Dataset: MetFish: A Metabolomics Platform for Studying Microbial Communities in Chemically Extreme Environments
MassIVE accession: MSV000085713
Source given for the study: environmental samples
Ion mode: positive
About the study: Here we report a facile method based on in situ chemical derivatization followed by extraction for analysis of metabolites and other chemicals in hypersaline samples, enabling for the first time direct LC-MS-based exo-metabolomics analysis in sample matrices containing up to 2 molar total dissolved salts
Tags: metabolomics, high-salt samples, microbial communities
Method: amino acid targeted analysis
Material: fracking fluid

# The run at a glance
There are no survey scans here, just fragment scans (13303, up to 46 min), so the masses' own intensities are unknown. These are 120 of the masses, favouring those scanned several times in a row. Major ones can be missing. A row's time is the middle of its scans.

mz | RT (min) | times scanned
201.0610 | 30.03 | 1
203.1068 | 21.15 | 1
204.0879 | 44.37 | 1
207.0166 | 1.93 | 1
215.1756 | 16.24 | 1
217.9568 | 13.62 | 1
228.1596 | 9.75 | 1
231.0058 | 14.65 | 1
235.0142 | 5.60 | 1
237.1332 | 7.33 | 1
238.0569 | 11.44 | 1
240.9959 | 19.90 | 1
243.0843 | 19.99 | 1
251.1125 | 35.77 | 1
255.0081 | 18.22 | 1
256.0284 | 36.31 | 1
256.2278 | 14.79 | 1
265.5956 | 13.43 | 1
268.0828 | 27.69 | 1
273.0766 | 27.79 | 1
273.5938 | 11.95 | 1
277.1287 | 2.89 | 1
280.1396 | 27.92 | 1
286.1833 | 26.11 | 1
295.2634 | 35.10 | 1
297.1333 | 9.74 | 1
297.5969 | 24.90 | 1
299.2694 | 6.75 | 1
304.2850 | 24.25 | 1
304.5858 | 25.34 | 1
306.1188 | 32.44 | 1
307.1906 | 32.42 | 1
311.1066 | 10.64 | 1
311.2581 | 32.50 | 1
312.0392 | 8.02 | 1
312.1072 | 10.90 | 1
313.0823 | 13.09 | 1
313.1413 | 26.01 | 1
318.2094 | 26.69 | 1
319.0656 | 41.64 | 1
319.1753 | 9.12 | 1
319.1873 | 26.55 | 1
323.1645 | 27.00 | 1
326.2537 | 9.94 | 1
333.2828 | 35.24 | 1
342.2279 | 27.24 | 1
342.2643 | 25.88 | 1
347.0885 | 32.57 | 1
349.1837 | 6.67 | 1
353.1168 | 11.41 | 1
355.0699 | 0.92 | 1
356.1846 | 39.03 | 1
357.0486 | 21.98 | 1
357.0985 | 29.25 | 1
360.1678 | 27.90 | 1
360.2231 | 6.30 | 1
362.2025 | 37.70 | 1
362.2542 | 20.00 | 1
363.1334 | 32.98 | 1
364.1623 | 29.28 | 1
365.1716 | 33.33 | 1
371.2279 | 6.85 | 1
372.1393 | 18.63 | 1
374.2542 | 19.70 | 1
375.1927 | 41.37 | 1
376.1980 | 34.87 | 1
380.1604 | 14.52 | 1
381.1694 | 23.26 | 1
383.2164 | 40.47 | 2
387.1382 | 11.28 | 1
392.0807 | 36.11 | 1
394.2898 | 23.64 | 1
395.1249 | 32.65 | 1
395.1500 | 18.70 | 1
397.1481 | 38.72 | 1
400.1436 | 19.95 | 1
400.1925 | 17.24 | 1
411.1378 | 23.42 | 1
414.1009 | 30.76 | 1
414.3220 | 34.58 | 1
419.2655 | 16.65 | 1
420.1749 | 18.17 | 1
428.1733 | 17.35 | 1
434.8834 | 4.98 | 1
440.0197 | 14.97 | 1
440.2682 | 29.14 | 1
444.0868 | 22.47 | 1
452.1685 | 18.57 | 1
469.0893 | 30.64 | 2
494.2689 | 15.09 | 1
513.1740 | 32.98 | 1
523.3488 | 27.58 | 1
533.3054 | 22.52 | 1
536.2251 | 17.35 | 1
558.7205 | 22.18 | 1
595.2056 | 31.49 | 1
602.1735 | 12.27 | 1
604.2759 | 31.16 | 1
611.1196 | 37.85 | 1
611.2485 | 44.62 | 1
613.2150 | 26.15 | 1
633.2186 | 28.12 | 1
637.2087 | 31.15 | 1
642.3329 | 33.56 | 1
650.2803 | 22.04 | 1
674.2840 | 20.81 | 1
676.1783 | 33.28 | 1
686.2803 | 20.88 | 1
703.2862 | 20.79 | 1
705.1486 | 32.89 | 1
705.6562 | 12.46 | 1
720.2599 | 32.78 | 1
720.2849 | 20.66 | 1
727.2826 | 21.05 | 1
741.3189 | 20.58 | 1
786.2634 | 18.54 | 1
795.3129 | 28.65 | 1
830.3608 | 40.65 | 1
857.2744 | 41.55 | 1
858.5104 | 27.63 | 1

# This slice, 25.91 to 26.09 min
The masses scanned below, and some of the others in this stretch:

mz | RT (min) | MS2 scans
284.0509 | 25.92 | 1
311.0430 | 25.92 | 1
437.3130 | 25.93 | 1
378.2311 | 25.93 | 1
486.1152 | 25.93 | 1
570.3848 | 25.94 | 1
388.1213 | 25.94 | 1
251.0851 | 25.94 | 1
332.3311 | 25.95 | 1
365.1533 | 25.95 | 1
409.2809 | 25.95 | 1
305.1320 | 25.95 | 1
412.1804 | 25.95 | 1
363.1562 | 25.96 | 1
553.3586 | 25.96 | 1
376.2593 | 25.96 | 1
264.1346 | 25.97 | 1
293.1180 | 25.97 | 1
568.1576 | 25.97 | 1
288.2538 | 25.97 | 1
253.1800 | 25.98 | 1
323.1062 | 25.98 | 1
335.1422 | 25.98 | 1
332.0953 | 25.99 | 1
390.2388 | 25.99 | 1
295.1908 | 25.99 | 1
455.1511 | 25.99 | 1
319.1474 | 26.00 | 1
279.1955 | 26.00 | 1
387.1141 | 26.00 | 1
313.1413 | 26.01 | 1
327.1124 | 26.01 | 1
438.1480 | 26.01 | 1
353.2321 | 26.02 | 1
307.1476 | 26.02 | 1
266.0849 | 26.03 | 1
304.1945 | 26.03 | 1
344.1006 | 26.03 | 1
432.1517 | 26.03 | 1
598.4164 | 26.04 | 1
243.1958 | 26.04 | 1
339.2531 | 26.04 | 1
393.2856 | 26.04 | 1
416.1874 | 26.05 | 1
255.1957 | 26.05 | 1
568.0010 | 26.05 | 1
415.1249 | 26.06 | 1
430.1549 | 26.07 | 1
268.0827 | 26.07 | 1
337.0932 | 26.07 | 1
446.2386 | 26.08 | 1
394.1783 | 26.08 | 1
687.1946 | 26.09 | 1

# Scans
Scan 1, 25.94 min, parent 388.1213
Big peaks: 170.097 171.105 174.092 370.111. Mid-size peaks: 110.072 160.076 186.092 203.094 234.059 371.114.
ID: Mass differences fit H2O to 370.111. Low-mass fragments fit 110.072 C5H8N3+. No formula scored well. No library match.

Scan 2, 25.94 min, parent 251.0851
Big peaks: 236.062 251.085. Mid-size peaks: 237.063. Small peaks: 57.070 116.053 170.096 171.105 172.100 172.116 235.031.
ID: [M+H]+ of C12H14N2O2S: Dansylamide, CN(C)c1cccc2c(S(N)(=O)=O)cccc12, or an isomer much like it. Confidence 0.99. Class: Naphthalenes.
Fragment ions:
m/z 236.062 C11H12N2O2S+•
m/z 251.085 precursor
Structure candidates for C12H14N2O2S [M+H]+, most likely first:
Dansylamide, CN(C)c1cccc2c(S(N)(=O)=O)cccc12, p=48%
not listed, p=52%

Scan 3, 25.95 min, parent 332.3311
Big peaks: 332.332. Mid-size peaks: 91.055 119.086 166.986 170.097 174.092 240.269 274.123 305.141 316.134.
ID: Ion formula probably C23H42N+. The call may need more than this one scan.

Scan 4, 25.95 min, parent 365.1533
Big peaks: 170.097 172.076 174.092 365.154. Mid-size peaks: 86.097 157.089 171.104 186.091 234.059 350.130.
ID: Tentatively CC(C)CC(NS(=O)(=O)c1cccc2c(N(C)C)cccc12)C(=O)O or a related isomer (C18H24N2O4S, [M+H]+). Confidence 0.52.
Fragment ions:
m/z 86.097 C5H12N+
m/z 157.089 C11H11N+•
m/z 172.076 C11H10NO+
m/z 186.091 C12H12NO+
m/z 234.059 C12H12NO2S+
m/z 350.130 C17H22N2O4S+•
m/z 365.154 precursor
Structure candidates for C18H24N2O4S [M+H]+, most likely first:
CC(C)CC(NS(=O)(=O)c1cccc2c(N(C)C)cccc12)C(=O)O, p=34%
CCC(C)C(NS(=O)(=O)c1cccc2c(N(C)C)cccc12)C(=O)O, p=14%
not listed, p=52%

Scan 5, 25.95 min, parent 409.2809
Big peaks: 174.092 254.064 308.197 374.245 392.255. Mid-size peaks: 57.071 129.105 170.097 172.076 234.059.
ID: Ion formula probably C21H37N4O4+. Another ion of the same compound would help confirm this. Confidence 0.62.
Fragment ions:
m/z 57.071 C4H9+
m/z 172.076 C11H10NO+
m/z 308.197 C16H26N3O3+
m/z 374.245 C21H32N3O3+ (loss of H2O + NH3)
m/z 392.255 C21H34N3O4+ (loss of NH3)

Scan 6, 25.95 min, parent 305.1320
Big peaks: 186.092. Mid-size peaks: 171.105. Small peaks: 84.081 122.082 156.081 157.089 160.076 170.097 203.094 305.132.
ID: Likely formula C16H20N2O2S ([M+H]+, ion C16H21N2O2S+). Confidence 0.77.
Fragment ions:
m/z 186.092 C12H12NO+
m/z 305.132 precursor

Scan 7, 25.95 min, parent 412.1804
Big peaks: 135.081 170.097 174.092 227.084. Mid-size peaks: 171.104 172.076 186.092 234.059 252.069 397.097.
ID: No formula scored well. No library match.

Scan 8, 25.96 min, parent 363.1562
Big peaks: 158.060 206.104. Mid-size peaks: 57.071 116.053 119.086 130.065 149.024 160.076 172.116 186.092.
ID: [M+H]+ of C19H26N2OS2, probably (8-hydroxyquinolin-7-yl)methyl N,N-dibutylcarbamodithioate, CCCCN(CCCC)C(=S)SCc1ccc2cccnc2c1O. Confidence 0.71.
Fragment ions:
m/z 57.071 C4H9+ from *CCCC
m/z 116.053 C5H10NS+
m/z 119.086 C9H11+
m/z 130.065 C9H8N+
m/z 158.060 C10H8NO+ from *Cc1ccc2cccnc2c1O
m/z 160.076 C10H10NO+ from *Cc1ccc2cccnc2c1O
m/z 172.116 C9H18NS+ from *C(=S)N(CCCC)CCCC
m/z 186.092 C12H12NO+
m/z 206.104 C9H20NS2+ from *SC(=S)N(CCCC)CCCC
Structure candidates for C19H26N2OS2 [M+H]+, most likely first:
(8-hydroxyquinolin-7-yl)methyl N,N-dibutylcarbamodithioate, CCCCN(CCCC)C(=S)SCc1ccc2cccnc2c1O, p=71%
not listed, p=29%

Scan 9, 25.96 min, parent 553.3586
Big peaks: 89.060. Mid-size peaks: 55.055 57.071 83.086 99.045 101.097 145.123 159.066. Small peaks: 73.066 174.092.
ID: Ion formula C27H53O11+; adduct and structure open. Another ion of the same compound would help confirm this. Confidence 0.93.
Fragment ions:
m/z 55.055 C4H7+
m/z 57.071 C4H9+
m/z 73.066 C4H9O+
m/z 83.086 C6H11+
m/z 89.060 C4H9O2+
m/z 99.045 C5H7O2+
m/z 101.097 C6H13O+
m/z 145.123 C8H17O2+
m/z 159.066 C7H11O4+

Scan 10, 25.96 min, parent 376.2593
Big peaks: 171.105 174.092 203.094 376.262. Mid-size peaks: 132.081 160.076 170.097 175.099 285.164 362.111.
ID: Low-mass fragments fit 132.081 C9H10N+. Formula candidates: C21H34N3O3+ 0.21. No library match.

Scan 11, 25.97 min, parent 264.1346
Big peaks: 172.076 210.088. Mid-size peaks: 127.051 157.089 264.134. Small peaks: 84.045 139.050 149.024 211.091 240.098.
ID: Ion formula probably C13H18N3O3+. The call may need more than this one scan. Confidence 0.56.
Fragment ions:
m/z 84.045 C4H6NO+
m/z 127.051 C5H7N2O2+
m/z 139.050 C6H7N2O2+
m/z 149.024 C8H5O3+
m/z 157.089 C11H11N+•
m/z 172.076 C11H10NO+ (loss of C2H8N2O2)
m/z 210.088 C9H12N3O3+ (loss of C4H6)
m/z 264.134 precursor

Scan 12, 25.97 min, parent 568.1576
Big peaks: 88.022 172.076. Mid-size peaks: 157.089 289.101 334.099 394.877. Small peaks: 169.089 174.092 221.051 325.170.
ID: Formula candidates: C28H30N3O6S2+ 0.26. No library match.

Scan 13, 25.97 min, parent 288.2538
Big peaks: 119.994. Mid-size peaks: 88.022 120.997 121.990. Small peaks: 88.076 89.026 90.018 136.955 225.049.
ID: Ion formula probably C16H34NO3+. Much of the strong signal is not assigned to this ion.

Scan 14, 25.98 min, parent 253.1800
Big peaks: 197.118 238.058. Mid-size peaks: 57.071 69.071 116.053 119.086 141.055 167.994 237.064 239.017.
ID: Ion formula C15H25O3+; adduct and structure open. Confidence 0.99.
Fragment ions:
m/z 57.071 C4H9+
m/z 69.071 C5H9+
m/z 119.086 C9H11+
m/z 141.055 C7H9O3+
m/z 197.118 C11H17O3+ (loss of C4H8)

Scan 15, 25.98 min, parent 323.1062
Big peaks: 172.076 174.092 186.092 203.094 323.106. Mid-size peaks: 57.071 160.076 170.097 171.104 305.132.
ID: Likely formula C15H18N2O4S ([M+H]+, ion C15H19N2O4S+). Confidence 0.80. Class: Naphthalenes.
Fragment ions:
m/z 57.071 C4H9+
m/z 160.076 C10H10NO+
m/z 172.076 C11H10NO+
m/z 186.092 C12H12NO+
m/z 203.094 C12H13NO2+•
m/z 323.106 precursor

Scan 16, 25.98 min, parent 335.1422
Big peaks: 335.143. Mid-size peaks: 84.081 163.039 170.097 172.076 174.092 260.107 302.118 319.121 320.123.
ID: Tentatively 1-[5-(dimethylamino)naphthalen-1-yl]sulfonylpiperidin-3-ol, CN(C)c1cccc2c(S(=O)(=O)N3CCCC(O)C3)cccc12 or a related isomer (C17H22N2O3S, [M+H]+). Confidence 0.52. Class: Naphthalenes.
Fragment ions:
m/z 84.081 C5H10N+
m/z 163.039 C9H7O3+
m/z 172.076 C11H10NO+
m/z 335.143 precursor
Structure candidates for C17H22N2O3S [M+H]+, most likely first:
1-[5-(dimethylamino)naphthalen-1-yl]sulfonylpiperidin-3-ol, CN(C)c1cccc2c(S(=O)(=O)N3CCCC(O)C3)cccc12, p=41%
1-[5-(dimethylamino)naphthalen-1-yl]sulfonylpiperidin-4-ol, CN(C)c1cccc2c(S(=O)(=O)N3CCC(O)CC3)cccc12, p=17%
CN(C)c1cccc2c(S(=O)(=O)N3CCCC3CO)cccc12, p=4%
not listed, p=38%

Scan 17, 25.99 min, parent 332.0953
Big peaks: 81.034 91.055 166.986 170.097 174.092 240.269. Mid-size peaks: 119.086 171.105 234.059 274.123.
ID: Ion formula C17H18NO4S+; adduct and structure open. Another ion of the same compound would help confirm this. Confidence 0.93.
Fragment ions:
m/z 81.034 C5H5O+
m/z 91.055 C7H7+
m/z 119.086 C9H11+
m/z 234.059 C12H12NO2S+ (loss of C5H6O2)

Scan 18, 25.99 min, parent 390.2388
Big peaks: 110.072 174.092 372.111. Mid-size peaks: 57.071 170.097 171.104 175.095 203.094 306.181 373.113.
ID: Low-mass fragments fit 110.072 C5H8N3+, 57.071 C4H9+. No formula scored well. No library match.

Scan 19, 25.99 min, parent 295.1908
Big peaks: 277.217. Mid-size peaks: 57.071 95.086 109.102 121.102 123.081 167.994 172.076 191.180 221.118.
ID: Ion formula C17H27O4+; adduct and structure open. Confidence 0.94.
Fragment ions:
m/z 57.071 C4H9+
m/z 95.086 C7H11+
m/z 109.102 C8H13+
m/z 121.102 C9H13+
m/z 123.081 C8H11O+
m/z 191.180 C14H23+
m/z 221.118 C13H17O3+ (loss of C4H10O)

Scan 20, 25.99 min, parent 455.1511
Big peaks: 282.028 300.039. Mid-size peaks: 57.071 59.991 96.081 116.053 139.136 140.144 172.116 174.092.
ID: Low-mass fragments fit 140.144 C9H18N+, 96.081 C6H10N+, 57.071 C4H9+. No formula scored well. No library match.

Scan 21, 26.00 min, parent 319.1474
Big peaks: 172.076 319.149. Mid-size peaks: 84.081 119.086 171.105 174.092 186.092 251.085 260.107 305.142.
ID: [M+H]+ of C17H22N2O2S; best candidate, uncertain: N,N-dimethyl-5-piperidin-1-ylsulfonylnaphthalen-1-amine, CN(C)c1cccc2c(S(=O)(=O)N3CCCCC3)cccc12. This scan alone may not settle the call. Confidence 0.64.
Fragment ions:
m/z 84.081 C5H10N+
m/z 119.086 C9H11+
m/z 172.076 C11H10NO+
m/z 186.092 C12H12NO+
m/z 251.085 C12H15N2O2S+ (loss of C5H8)
m/z 319.149 precursor
Structure candidates for C17H22N2O2S [M+H]+, most likely first:
N,N-dimethyl-5-piperidin-1-ylsulfonylnaphthalen-1-amine, CN(C)c1cccc2c(S(=O)(=O)N3CCCCC3)cccc12, p=64%
not listed, p=36%

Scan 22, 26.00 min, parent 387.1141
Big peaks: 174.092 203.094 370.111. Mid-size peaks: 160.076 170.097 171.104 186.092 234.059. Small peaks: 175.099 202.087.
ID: No formula scored well. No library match.

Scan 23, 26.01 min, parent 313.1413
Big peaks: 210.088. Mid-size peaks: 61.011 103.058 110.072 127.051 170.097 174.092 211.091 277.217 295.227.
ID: Low-mass fragments fit 127.051 C5H7N2O2+, 110.072 C5H8N3+. Formula candidates: C15H17N6O2+ 0.35. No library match.

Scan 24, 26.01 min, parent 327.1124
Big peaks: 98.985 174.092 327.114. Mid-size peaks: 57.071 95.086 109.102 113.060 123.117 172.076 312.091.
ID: Low-mass fragments fit 123.117 C9H15+, 113.060 C6H9O2+, 109.102 C8H13+, 95.086 C7H11+, 57.071 C4H9+. No formula scored well. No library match.

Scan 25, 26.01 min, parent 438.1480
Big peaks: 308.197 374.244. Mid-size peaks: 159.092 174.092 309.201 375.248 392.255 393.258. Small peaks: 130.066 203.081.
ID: Low-mass fragments fit 159.092 C10H11N2+, 130.066 C9H8N+. No formula scored well. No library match.

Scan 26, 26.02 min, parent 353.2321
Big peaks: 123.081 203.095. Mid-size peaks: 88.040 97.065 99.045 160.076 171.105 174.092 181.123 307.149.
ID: Ion formula probably C20H33O5+. Much of the strong signal is not assigned to this ion.

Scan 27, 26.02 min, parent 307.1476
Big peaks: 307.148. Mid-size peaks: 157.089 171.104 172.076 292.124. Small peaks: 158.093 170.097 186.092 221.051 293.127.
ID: Likely formula C16H22N2O2S ([M+H]+, ion C16H23N2O2S+). Confidence 0.87.
Fragment ions:
m/z 157.089 C11H11N+•
m/z 172.076 C11H10NO+
m/z 186.092 C12H12NO+
m/z 292.124 C15H20N2O2S+•
m/z 307.148 precursor

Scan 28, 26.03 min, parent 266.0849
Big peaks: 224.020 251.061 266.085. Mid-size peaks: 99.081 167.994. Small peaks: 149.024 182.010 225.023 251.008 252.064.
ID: Ion formula probably C13H16NO3S+. The call may need more than this one scan.

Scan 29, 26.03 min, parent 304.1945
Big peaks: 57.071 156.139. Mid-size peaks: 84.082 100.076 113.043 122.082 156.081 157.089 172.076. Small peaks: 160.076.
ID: Ion formula probably C15H30NO3S+. Confidence 0.58.
Fragment ions:
m/z 57.071 C4H9+
m/z 84.082 C5H10N+
m/z 100.076 C5H10NO+
m/z 113.043 C6H9S+
m/z 122.082 C4H12NO3+
m/z 156.139 C9H18NO+

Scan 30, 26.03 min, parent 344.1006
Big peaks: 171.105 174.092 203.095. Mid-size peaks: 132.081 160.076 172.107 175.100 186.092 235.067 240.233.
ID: Low-mass fragments fit 132.081 C9H10N+. No formula scored well. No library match.

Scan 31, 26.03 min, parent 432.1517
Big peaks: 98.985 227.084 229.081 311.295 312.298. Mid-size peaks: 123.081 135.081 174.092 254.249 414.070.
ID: Low-mass fragments fit 135.081 C9H11O+, 123.081 C8H11O+. No formula scored well. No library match.

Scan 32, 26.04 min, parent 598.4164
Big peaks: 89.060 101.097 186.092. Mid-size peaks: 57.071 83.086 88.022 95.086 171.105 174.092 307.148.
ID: Low-mass fragments fit 101.097 C6H13O+, 95.086 C7H11+, 89.060 C4H9O2+, 83.086 C6H11+, 57.071 C4H9+. No formula scored well. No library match.

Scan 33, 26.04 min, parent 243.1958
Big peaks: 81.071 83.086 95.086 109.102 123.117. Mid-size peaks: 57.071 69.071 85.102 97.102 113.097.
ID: Likely formula C14H26O3 ([M+H]+, ion C14H27O3+). Confidence 0.89.
Fragment ions:
m/z 57.071 C4H9+
m/z 69.071 C5H9+
m/z 81.071 C6H9+
m/z 83.086 C6H11+
m/z 85.102 C6H13+
m/z 95.086 C7H11+
m/z 97.102 C7H13+
m/z 109.102 C8H13+
m/z 113.097 C7H13O+
m/z 123.117 C9H15+

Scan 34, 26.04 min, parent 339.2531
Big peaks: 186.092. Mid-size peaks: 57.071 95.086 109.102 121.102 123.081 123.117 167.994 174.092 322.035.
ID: Ion formula C20H35O4+; adduct and structure open. Confidence 0.99.
Fragment ions:
m/z 57.071 C4H9+
m/z 95.086 C7H11+
m/z 109.102 C8H13+
m/z 121.102 C9H13+
m/z 123.081 C8H11O+
m/z 123.117 C9H15+

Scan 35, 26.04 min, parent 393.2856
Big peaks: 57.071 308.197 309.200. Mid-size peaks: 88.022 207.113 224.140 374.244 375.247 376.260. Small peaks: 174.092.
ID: Mass differences fit NH3 to 376.260. Low-mass fragments fit 57.071 C4H9+. No formula scored well. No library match.

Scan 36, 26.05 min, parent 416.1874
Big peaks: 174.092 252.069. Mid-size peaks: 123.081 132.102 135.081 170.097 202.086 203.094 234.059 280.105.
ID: Low-mass fragments fit 123.081 C8H11O+. No formula scored well. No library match.

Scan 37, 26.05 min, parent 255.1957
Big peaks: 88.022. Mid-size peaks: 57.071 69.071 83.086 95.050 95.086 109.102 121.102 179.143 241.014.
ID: Likely formula C15H26O3 ([M+H]+, ion C15H27O3+). Confidence 0.75.
Fragment ions:
m/z 57.071 C4H9+
m/z 69.071 C5H9+
m/z 83.086 C6H11+
m/z 95.050 C6H7O+
m/z 95.086 C7H11+
m/z 109.102 C8H13+
m/z 121.102 C9H13+
m/z 179.143 C12H19O+ (loss of C3H8O2)

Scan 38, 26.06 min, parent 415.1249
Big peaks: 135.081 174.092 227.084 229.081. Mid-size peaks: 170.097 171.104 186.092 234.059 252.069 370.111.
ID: Formula candidates: C20H20FN4O3S+ 0.83. Assuming C20H20FN4O3S+: fragment formulas: 234.059 C12H12NO2S+, 229.081 C13H13N2S+, 186.092 C12H12NO+, 135.081 C9H11O+. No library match.

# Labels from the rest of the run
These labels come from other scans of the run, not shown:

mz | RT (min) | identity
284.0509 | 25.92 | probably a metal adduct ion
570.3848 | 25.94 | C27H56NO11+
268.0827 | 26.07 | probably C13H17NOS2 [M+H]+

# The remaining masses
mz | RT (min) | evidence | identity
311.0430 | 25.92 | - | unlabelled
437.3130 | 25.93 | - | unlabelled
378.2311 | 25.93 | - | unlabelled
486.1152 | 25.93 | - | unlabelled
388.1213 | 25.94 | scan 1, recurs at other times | unlabelled (perhaps background, or a peak's tail)
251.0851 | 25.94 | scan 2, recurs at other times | Dansylamide or an isomer, C12H14N2O2S [M+H]+ (perhaps background, or a peak's tail)
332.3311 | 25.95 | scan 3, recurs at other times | tentatively C23H42N+ (perhaps background, or a peak's tail)
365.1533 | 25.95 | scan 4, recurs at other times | tentatively CC(C)CC(NS(=O)(=O)c1cccc2c(N(C)C)cccc12)C(=O)O or an isomer, C18H24N2O4S [M+H]+ (perhaps background, or a peak's tail)
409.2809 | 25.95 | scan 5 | tentatively C21H37N4O4+
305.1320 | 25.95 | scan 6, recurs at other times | probably C16H20N2O2S [M+H]+ (perhaps background, or a peak's tail)
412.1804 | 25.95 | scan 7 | unlabelled
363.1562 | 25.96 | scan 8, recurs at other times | likely (8-hydroxyquinolin-7-yl)methyl N,N-dibutylcarbamodithioate, C19H26N2OS2 [M+H]+ (perhaps background, or a peak's tail)
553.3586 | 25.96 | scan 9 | probably C27H53O11+
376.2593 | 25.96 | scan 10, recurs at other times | unlabelled (perhaps background, or a peak's tail)
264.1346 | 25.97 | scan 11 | tentatively C13H18N3O3+
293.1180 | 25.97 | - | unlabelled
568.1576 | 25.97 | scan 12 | unlabelled
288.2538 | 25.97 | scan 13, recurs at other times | tentatively C16H34NO3+ (the spectrum may be mixed) (perhaps background, or a peak's tail)
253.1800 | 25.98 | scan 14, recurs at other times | C15H25O3+ (perhaps background, or a peak's tail)
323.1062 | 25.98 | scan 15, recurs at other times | probably C15H18N2O4S [M+H]+ (perhaps background, or a peak's tail)
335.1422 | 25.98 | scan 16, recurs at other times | tentatively 1-[5-(dimethylamino)naphthalen-1-yl]sulfonylpiperidin-3-ol or an isomer, C17H22N2O3S [M+H]+ (perhaps background, or a peak's tail)
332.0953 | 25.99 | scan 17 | probably C17H18NO4S+
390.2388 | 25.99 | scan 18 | unlabelled
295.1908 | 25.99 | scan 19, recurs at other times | C17H27O4+ (perhaps background, or a peak's tail)
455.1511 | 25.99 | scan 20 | unlabelled
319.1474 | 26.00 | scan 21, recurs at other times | tentatively N,N-dimethyl-5-piperidin-1-ylsulfonylnaphthalen-1-amine, C17H22N2O2S [M+H]+ (perhaps background, or a peak's tail)
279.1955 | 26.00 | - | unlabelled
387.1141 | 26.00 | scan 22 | unlabelled
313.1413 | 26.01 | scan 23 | unlabelled
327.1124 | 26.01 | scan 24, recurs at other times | unlabelled (perhaps background, or a peak's tail)
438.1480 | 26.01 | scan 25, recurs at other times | unlabelled (perhaps background, or a peak's tail)
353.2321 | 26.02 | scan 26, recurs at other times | tentatively C20H33O5+ (the spectrum may be mixed) (perhaps background, or a peak's tail)
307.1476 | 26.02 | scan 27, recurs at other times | probably C16H22N2O2S [M+H]+ (perhaps background, or a peak's tail)
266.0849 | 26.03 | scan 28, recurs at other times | tentatively C13H16NO3S+ (perhaps background, or a peak's tail)
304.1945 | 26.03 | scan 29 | tentatively C15H30NO3S+
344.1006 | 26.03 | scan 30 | unlabelled
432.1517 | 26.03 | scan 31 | unlabelled
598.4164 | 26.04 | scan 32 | unlabelled
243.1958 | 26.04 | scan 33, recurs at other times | probably C14H26O3 [M+H]+ (perhaps background, or a peak's tail)
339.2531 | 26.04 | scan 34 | C20H35O4+
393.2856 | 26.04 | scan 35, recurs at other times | unlabelled (perhaps background, or a peak's tail)
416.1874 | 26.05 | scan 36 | unlabelled
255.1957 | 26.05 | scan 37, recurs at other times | probably C15H26O3 [M+H]+ (perhaps background, or a peak's tail)
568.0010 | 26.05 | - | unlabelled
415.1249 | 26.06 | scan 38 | unlabelled
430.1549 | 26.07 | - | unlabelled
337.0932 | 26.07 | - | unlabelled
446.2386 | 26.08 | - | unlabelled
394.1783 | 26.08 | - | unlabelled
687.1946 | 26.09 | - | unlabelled